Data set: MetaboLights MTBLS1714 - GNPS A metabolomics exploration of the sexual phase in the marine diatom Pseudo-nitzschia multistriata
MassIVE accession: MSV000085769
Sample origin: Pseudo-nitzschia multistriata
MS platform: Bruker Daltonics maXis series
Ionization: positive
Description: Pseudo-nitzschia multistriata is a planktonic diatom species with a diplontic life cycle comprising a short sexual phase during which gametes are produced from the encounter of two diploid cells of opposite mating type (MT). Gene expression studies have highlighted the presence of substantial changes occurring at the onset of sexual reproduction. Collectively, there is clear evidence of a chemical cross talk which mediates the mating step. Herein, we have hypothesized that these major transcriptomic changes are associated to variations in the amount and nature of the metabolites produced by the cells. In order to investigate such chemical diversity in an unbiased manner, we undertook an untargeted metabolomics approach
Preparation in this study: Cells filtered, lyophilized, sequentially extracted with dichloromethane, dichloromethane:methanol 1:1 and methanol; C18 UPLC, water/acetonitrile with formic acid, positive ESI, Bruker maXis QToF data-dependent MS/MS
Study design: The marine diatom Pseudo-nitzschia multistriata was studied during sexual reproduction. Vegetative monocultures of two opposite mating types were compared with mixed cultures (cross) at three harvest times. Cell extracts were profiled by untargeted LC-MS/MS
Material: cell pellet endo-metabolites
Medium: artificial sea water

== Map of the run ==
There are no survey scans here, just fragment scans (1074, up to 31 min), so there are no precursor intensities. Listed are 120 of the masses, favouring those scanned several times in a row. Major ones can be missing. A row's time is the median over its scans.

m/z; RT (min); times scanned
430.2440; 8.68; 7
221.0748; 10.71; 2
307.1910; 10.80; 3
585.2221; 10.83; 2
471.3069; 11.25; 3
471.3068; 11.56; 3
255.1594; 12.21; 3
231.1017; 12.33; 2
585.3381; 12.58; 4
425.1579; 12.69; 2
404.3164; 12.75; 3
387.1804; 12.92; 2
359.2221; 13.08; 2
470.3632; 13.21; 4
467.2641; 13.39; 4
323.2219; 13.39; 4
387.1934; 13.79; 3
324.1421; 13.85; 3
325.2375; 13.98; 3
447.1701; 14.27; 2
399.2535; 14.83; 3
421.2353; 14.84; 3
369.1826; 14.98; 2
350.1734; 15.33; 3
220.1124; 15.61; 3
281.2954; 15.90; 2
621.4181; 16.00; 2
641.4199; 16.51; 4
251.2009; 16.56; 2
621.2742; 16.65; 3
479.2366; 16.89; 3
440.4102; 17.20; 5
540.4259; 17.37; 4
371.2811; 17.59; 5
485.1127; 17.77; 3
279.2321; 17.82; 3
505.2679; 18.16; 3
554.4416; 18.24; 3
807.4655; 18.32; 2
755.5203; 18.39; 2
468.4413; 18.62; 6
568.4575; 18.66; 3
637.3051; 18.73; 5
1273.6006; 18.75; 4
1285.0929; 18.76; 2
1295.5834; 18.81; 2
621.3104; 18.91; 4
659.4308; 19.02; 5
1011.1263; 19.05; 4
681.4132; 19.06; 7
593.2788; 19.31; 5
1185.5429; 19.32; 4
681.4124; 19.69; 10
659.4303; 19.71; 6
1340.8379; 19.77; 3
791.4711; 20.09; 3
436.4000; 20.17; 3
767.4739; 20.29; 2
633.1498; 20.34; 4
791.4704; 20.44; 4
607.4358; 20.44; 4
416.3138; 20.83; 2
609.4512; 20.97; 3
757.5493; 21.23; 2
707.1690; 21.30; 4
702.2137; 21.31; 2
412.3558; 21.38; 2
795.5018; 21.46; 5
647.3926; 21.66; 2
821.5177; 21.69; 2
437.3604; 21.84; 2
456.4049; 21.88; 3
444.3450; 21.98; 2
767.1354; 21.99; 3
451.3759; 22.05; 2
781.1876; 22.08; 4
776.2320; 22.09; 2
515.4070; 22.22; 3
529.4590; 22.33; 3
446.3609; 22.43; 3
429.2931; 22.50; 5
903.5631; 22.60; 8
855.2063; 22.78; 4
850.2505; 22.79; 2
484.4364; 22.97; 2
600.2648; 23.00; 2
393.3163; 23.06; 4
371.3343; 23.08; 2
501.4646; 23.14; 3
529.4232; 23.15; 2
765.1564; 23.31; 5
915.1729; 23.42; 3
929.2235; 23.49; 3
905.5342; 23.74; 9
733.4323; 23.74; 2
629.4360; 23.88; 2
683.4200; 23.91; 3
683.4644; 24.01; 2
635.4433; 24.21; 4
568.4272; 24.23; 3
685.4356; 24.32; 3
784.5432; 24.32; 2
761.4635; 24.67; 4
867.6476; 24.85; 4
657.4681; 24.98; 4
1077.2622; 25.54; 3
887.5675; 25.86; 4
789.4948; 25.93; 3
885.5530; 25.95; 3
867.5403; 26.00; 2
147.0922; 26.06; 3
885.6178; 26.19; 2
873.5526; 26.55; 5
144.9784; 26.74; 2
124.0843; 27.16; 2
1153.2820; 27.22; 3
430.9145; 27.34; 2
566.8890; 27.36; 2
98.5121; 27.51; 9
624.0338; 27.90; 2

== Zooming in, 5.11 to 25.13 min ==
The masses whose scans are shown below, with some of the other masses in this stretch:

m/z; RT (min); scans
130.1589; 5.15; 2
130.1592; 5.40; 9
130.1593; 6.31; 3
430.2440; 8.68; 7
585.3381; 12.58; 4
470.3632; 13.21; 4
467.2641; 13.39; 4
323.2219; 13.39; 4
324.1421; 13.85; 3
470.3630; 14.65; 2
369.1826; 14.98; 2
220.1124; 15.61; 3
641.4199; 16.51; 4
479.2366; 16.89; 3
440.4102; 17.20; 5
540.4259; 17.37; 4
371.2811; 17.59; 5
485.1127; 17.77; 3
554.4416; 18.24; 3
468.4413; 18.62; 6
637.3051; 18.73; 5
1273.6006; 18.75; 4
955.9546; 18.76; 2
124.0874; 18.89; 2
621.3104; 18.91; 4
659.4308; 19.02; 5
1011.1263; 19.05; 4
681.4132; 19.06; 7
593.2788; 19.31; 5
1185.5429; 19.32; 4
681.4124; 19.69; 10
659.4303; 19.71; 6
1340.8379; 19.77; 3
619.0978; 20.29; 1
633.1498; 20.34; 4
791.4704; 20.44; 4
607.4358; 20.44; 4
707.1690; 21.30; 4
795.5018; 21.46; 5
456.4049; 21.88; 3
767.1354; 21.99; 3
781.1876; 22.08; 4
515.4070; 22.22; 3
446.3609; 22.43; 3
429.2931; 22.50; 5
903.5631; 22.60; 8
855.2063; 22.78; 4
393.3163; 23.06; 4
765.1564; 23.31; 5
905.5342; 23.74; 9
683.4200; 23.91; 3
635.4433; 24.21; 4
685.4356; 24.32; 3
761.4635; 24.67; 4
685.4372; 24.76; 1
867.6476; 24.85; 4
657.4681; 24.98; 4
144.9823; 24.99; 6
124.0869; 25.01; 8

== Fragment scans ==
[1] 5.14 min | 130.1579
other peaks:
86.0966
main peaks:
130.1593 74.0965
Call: The ion is C8H20N+. (p = 0.92).
Peak assignments:
- 74.0965 = C4H12N+ (C4H8 lost)
- 86.0966 = C5H12N+ (C3H8 lost)
- 130.1593 = C8H20N+ precursor

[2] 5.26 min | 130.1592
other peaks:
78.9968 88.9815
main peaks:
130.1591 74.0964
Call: The ion is C8H20N+. (p = 1.00). Class: Organonitrogen compounds.
Peak assignments:
- 74.0964 = C4H12N+ (C4H8 lost)
- 130.1591 = C8H20N+ precursor

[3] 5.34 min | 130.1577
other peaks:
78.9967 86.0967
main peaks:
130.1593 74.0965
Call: The ion is C8H20N+. (p = 0.92). Class: Organonitrogen compounds.
Peak assignments:
- 74.0965 = C4H12N+ (C4H8 lost)
- 86.0967 = C5H12N+ (C3H8 lost)
- 130.1593 = C8H20N+ precursor

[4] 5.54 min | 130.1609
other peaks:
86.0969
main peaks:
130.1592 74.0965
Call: The ion is C8H20N+. (p = 0.92). Class: Organonitrogen compounds.
Peak assignments:
- 74.0965 = C4H12N+ (C4H8 lost)
- 86.0969 = C5H12N+ (C3H8 lost)
- 130.1592 = C8H20N+ precursor

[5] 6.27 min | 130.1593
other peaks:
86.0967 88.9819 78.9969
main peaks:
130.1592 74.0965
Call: The ion is C8H20N+. (p = 1.00).
Peak assignments:
- 74.0965 = C4H12N+ (C4H8 lost)
- 86.0967 = C5H12N+ (C3H8 lost)
- 130.1592 = C8H20N+ precursor

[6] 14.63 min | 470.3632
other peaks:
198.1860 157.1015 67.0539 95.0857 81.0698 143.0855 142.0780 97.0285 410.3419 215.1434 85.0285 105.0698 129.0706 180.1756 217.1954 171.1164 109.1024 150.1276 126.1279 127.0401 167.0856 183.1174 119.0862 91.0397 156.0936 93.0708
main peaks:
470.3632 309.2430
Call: Best ion formula, uncertain: C30H48NO3+. (p = 0.69).
Peak assignments:
- 67.0539 = C5H7+
- 81.0698 = C6H9+
- 85.0285 = C4H5O2+
- 91.0397 = C3H7O3+
- 93.0708 = C7H9+
- 95.0857 = C7H11+
- 97.0285 = C5H5O2+
- 105.0698 = C8H9+
- 119.0862 = C9H11+
- 126.1279 = C8H16N+
- 127.0401 = C6H7O3+
- 129.0706 = C10H9+
- 142.0780 = C11H10+•
- 143.0855 = C11H11+
- 150.1276 = C10H16N+
- 156.0936 = C12H12+•
- 157.1015 = C12H13+
- 167.0856 = C13H11+
- 171.1164 = C13H15+
- 180.1756 = C12H22N+
- 183.1174 = C14H15+
- 198.1860 = C12H24NO+
- 215.1434 = C15H19O+
- 217.1954 = C16H25+
- 309.2430 = C19H33O3+
- 410.3419 = C28H44NO+ (C2H4O2 lost)
- 470.3632 = C30H48NO3+ precursor

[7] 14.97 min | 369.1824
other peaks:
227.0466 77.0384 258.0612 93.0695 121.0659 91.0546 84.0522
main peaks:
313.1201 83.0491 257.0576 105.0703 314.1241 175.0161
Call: Best ion formula, uncertain: C21H25N2O4+. This scan alone may not settle the call. (p = 0.71).
Peak assignments:
- 77.0384 = C6H5+
- 83.0491 = C5H7O+
- 93.0695 = C7H9+
- 105.0703 = C8H9+
- 313.1201 = C17H17N2O4+ (C4H8 lost)

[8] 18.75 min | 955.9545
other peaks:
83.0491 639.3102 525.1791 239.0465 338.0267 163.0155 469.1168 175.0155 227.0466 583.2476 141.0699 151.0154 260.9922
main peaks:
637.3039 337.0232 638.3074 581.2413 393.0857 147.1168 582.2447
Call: Low-mass fragments fit 147.1168 C11H15+, 83.0491 C5H7O+. Formula: undetermined. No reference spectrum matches.

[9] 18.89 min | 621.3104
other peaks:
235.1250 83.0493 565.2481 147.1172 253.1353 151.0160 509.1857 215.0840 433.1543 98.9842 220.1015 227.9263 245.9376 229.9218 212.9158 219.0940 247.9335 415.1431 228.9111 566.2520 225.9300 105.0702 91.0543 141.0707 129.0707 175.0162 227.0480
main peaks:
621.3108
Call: Mass differences fit C4H8 to 565.2481. Low-mass fragments fit 147.1172 C11H15+, 141.0707 C11H9+, 129.0707 C10H9+, 105.0702 C8H9+, 91.0543 C7H7+, 83.0493 C5H7O+. Commonly read as 91.0543 (benzyl or tropylium), though other structures fit. Formula: undetermined. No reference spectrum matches.

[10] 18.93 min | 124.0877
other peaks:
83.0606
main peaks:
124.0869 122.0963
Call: Best ion formula, uncertain: C6H10N3+.

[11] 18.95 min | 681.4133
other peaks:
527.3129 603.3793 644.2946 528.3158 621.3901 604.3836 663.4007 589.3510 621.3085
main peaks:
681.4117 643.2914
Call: The ion is C42H58NaO6+.

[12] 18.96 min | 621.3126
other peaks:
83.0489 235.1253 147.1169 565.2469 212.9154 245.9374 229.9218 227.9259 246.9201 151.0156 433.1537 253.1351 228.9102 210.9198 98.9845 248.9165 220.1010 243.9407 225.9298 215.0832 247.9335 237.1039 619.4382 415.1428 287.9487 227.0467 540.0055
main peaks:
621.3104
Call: Low-mass fragments fit 147.1169 C11H15+. Formula: undetermined. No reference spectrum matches.

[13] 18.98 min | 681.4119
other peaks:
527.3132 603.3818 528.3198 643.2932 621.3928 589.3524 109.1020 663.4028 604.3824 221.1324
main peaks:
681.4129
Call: Likely Fucoxanthin, CC(=O)OC1CC(C)(C)C(=C=CC(C)=CC=CC(C)=CC=CC=C(C)C=CC=C(C)C(=O)CC23OC2(C)CC(O)CC3(C)C)C(C)(O)C1 or a close isomer (C42H58O6, [M+Na]+). (p = 0.81). Class: Prenol lipids.
Peak assignments:
- 109.1020 = C8H13+
- 221.1324 = C17H17+
- 527.3132 = C33H44NaO4+
- 528.3198 = C33H45NaO4+•
- 621.3928 = C40H54NaO4+ (C2H4O2 lost)
- 663.4028 = C42H56NaO5+ (H2O lost)
- 681.4129 = C42H58NaO6+ precursor
Chance of each structure for C42H58O6 [M+Na]+:
- Fucoxanthin, CC(=O)OC1CC(C)(C)C(=C=CC(C)=CC=CC(C)=CC=CC=C(C)C=CC=C(C)C(=O)CC23OC2(C)CC(O)CC3(C)C)C(C)(O)C1, p=34%
- CC(=O)OC1CC(O)C(=C=C(C)C(C)=CC=CC(C)=CC=CC=C(C)C=CC=C(C)C(=O)CC23OC2(C)CC(O)CC3(C)C)C(C)(C)C1, p=6%
- CC(=O)OC1CC(C)(C)C(=CCC(C)=CC=CC(C)=CC=CC=C(C)C=CC=C(C)C(=O)CC23OC2(C)CC(O)CC32CC2)C(C)(O)C1, p=5%
- CC(=O)OC1CC(C)(C)C2(C=CC(C)=CC=CC(C)=CC=CC=C(C)C=CC=C(C)C(=O)CC34OC3(C)CC(O)CC4(C)C)OC2(C)C1, p=5%
- not listed, p=50%

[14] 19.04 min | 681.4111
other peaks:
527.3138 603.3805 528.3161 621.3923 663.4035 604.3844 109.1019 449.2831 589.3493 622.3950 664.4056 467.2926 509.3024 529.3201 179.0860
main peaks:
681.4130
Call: [M+Na]+ of C42H58O6, probably Fucoxanthin, CC(=O)OC1CC(C)(C)C(=C=CC(C)=CC=CC(C)=CC=CC=C(C)C=CC=C(C)C(=O)CC23OC2(C)CC(O)CC3(C)C)C(C)(O)C1. (p = 0.81). Class: Prenol lipids.
Peak assignments:
- 109.1019 = C8H13+
- 179.0860 = C14H11+
- 509.3024 = C33H42NaO3+
- 589.3493 = C35H50NaO6+ (C7H8 lost)
- 603.3805 = C40H52NaO3+ (C2H6O3 lost)
- 621.3923 = C40H54NaO4+ (C2H4O2 lost)
- 663.4035 = C42H56NaO5+ (H2O lost)
- 681.4130 = C42H58NaO6+ precursor
Chance of each structure for C42H58O6 [M+Na]+:
- Fucoxanthin, CC(=O)OC1CC(C)(C)C(=C=CC(C)=CC=CC(C)=CC=CC=C(C)C=CC=C(C)C(=O)CC23OC2(C)CC(O)CC3(C)C)C(C)(O)C1, p=81%
- CC(=O)OC1CC(C)(C)C2(C=CC(C)=CC=CC(C)=CC=CC=C(C)C=CC=C(C)C(=O)CC34OC3(C)CC(O)CC4(C)C)OC2(C)C1, p=3%
- not listed, p=16%

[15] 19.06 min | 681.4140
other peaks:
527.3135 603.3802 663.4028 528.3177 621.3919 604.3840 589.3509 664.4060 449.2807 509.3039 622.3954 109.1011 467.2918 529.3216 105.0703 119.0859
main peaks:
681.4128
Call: [M+Na]+ of C42H58O6, probably Fucoxanthin, CC(=O)OC1CC(C)(C)C(=C=CC(C)=CC=CC(C)=CC=CC=C(C)C=CC=C(C)C(=O)CC23OC2(C)CC(O)CC3(C)C)C(C)(O)C1. (p = 0.81). Class: Prenol lipids.
Peak assignments:
- 105.0703 = C8H9+
- 109.1011 = C8H13+
- 119.0859 = C9H11+
- 449.2807 = C31H38NaO+
- 467.2918 = C31H40NaO2+
- 603.3802 = C40H52NaO3+ (C2H6O3 lost)
- 621.3919 = C40H54NaO4+ (C2H4O2 lost)
- 663.4028 = C42H56NaO5+ (H2O lost)
- 681.4128 = C42H58NaO6+ precursor
Chance of each structure for C42H58O6 [M+Na]+:
- Fucoxanthin, CC(=O)OC1CC(C)(C)C(=C=CC(C)=CC=CC(C)=CC=CC=C(C)C=CC=C(C)C(=O)CC23OC2(C)CC(O)CC3(C)C)C(C)(O)C1, p=81%
- CC(=O)OC1CC(C)(C)C2(C=CC(C)=CC=CC(C)=CC=CC=C(C)C=CC=C(C)C(=O)CC34OC3(C)CC(O)CC4(C)C)OC2(C)C1, p=3%
- not listed, p=16%

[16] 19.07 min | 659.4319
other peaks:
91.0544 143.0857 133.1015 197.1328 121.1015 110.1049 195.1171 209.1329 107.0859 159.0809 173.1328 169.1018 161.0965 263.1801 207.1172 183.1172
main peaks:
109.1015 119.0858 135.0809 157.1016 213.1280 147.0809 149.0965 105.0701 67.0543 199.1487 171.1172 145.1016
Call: Elutes with scan 13, and together they fit one molecule, C42H58O6, as [M+Na]+ there and [M+H]+ here. Level 2: Fucoxanthin | C42H58O6 | [M+H]+ | CC(=O)OC1CC(C)(C)C(=C=CC(C)=CC=CC(C)=CC=CC=C(C)C=CC=C(C)C(=O)CC23OC2(C)CC(O)CC3(C)C)C(C)(O)C1.
Peak assignments:
- 67.0543 = C5H7+
- 105.0701 = C8H9+
- 107.0859 = C8H11+
- 109.1015 = C8H13+
- 119.0858 = C9H11+
- 121.1015 = C9H13+
- 133.1015 = C10H13+
- 135.0809 = C9H11O+
- 143.0857 = C11H11+
- 145.1016 = C11H13+
- 147.0809 = C10H11O+
- 149.0965 = C10H13O+
- 157.1016 = C12H13+
- 159.0809 = C11H11O+
- 161.0965 = C11H13O+
- 169.1018 = C13H13+
- 171.1172 = C13H15+
- 173.1328 = C13H17+
- 183.1172 = C14H15+
- 195.1171 = C15H15+
- 197.1328 = C15H17+
- 199.1487 = C15H19+
- 207.1172 = C16H15+
- 209.1329 = C16H17+
- 213.1280 = C15H17O+
- 263.1801 = C20H23+

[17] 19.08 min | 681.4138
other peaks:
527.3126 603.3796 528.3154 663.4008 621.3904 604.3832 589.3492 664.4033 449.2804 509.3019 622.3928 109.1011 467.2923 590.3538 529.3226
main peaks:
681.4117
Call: [M+Na]+ of C42H58O6, probably Fucoxanthin, CC(=O)OC1CC(C)(C)C(=C=CC(C)=CC=CC(C)=CC=CC=C(C)C=CC=C(C)C(=O)CC23OC2(C)CC(O)CC3(C)C)C(C)(O)C1. (p = 0.81). Class: Prenol lipids.
Peak assignments:
- 109.1011 = C8H13+
- 449.2804 = C31H38NaO+
- 467.2923 = C31H40NaO2+
- 509.3019 = C33H42NaO3+
- 527.3126 = C33H44NaO4+
- 589.3492 = C35H50NaO6+ (C7H8 lost)
- 603.3796 = C40H52NaO3+ (C2H6O3 lost)
- 621.3904 = C40H54NaO4+ (C2H4O2 lost)
- 663.4008 = C42H56NaO5+ (H2O lost)
- 681.4117 = C42H58NaO6+ precursor
Chance of each structure for C42H58O6 [M+Na]+:
- Fucoxanthin, CC(=O)OC1CC(C)(C)C(=C=CC(C)=CC=CC(C)=CC=CC=C(C)C=CC=C(C)C(=O)CC23OC2(C)CC(O)CC3(C)C)C(C)(O)C1, p=81%
- CC(=O)OC1CC(C)(C)C2(C=CC(C)=CC=CC(C)=CC=CC=C(C)C=CC=C(C)C(=O)CC34OC3(C)CC(O)CC4(C)C)OC2(C)C1, p=3%
- not listed, p=16%

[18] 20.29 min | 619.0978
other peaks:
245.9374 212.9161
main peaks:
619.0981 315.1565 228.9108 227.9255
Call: Likely inorganic or metal-containing ion. (p = 0.65)

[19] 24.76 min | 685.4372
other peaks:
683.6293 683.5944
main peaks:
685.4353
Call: Best ion formula, uncertain: C42H63NaO4P+. This ion alone may not settle the call.

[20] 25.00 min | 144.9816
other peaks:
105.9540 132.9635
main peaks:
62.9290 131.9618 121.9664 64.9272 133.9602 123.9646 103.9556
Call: Likely inorganic or metal-containing ion. (p = 0.80)

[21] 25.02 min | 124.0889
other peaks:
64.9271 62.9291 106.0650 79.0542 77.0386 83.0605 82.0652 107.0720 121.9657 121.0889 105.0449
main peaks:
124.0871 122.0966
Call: Low-mass fragments fit 83.0605 C4H7N2+, 79.0542 C6H7+, 77.0386 C6H5+. Formula: undetermined. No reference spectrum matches.

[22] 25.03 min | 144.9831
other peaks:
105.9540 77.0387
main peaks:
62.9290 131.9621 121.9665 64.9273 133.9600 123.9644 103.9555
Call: Likely inorganic or metal-containing ion. (p = 0.80)

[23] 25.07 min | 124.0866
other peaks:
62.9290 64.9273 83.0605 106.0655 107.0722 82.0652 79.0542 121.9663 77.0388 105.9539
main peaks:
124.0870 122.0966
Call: Best ion formula, uncertain: C6H10N3+. The call may need more than this one scan.

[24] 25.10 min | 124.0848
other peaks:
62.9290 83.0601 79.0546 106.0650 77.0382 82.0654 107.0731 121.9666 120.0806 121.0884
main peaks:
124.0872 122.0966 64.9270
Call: Low-mass fragments fit 83.0601 C4H7N2+. Formula: undetermined. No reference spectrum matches.

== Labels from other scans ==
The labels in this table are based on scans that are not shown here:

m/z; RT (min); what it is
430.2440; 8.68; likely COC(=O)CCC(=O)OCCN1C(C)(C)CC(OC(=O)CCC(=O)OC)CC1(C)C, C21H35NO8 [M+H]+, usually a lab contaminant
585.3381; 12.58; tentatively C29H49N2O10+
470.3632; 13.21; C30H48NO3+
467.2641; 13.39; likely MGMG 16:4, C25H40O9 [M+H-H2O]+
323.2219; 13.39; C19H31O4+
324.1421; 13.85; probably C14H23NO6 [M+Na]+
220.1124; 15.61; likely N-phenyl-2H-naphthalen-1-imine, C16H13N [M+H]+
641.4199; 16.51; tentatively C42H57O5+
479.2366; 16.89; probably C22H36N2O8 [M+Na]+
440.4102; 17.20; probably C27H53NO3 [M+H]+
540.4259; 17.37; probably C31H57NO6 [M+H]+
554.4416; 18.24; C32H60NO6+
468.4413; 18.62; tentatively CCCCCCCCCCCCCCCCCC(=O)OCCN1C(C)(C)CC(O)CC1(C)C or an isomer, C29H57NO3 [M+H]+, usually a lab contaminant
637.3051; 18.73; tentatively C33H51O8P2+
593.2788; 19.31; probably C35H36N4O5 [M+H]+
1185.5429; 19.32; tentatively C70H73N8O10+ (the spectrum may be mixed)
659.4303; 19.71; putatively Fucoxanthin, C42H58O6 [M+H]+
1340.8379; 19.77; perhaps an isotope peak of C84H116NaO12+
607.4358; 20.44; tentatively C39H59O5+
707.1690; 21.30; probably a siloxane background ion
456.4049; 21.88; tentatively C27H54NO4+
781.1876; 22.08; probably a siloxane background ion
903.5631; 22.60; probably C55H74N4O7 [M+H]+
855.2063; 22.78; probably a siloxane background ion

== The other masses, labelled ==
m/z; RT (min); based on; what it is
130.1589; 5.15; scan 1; C8H20N+
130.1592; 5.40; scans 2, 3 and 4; C8H20N+
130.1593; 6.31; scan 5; C8H20N+
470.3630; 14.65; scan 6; tentatively C30H48NO3+
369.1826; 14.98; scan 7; tentatively C21H25N2O4+
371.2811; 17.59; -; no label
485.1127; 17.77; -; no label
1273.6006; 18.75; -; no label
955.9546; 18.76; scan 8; no label
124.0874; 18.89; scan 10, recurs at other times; tentatively C6H10N3+ (perhaps background, or a peak's tail)
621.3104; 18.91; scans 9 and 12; no label
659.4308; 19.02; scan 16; putatively Fucoxanthin, C42H58O6 [M+H]+
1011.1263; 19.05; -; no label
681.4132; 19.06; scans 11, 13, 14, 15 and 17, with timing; probably [M+Na]+ of the molecule that gives 659.4308 (putatively Fucoxanthin)
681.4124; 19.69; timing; probably [M+Na]+ of the molecule that gives 659.4303 (putatively Fucoxanthin)
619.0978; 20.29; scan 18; probably an inorganic or metal-containing ion
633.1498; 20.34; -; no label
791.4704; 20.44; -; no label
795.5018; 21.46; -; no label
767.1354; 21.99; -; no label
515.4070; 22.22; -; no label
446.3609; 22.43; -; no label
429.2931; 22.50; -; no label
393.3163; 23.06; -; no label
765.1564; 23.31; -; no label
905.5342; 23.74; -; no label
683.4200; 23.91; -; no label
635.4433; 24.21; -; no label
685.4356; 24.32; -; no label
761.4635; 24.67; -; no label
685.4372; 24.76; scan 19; tentatively C42H63NaO4P+
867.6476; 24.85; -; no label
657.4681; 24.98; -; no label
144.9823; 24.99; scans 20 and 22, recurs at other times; probably an inorganic or metal-containing ion (perhaps background, or a peak's tail)
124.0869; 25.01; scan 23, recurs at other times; tentatively C6H10N3+ (perhaps background, or a peak's tail)

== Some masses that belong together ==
- At 19.02 min, 2 masses probably come from one molecule, putatively Fucoxanthin (C42H58O6): 659.4308 [M+H]+ and 681.4132 [M+Na]+.
- At 19.71 min, 2 masses probably come from one molecule, putatively Fucoxanthin (C42H58O6): 659.4303 [M+H]+ and 681.4124 [M+Na]+.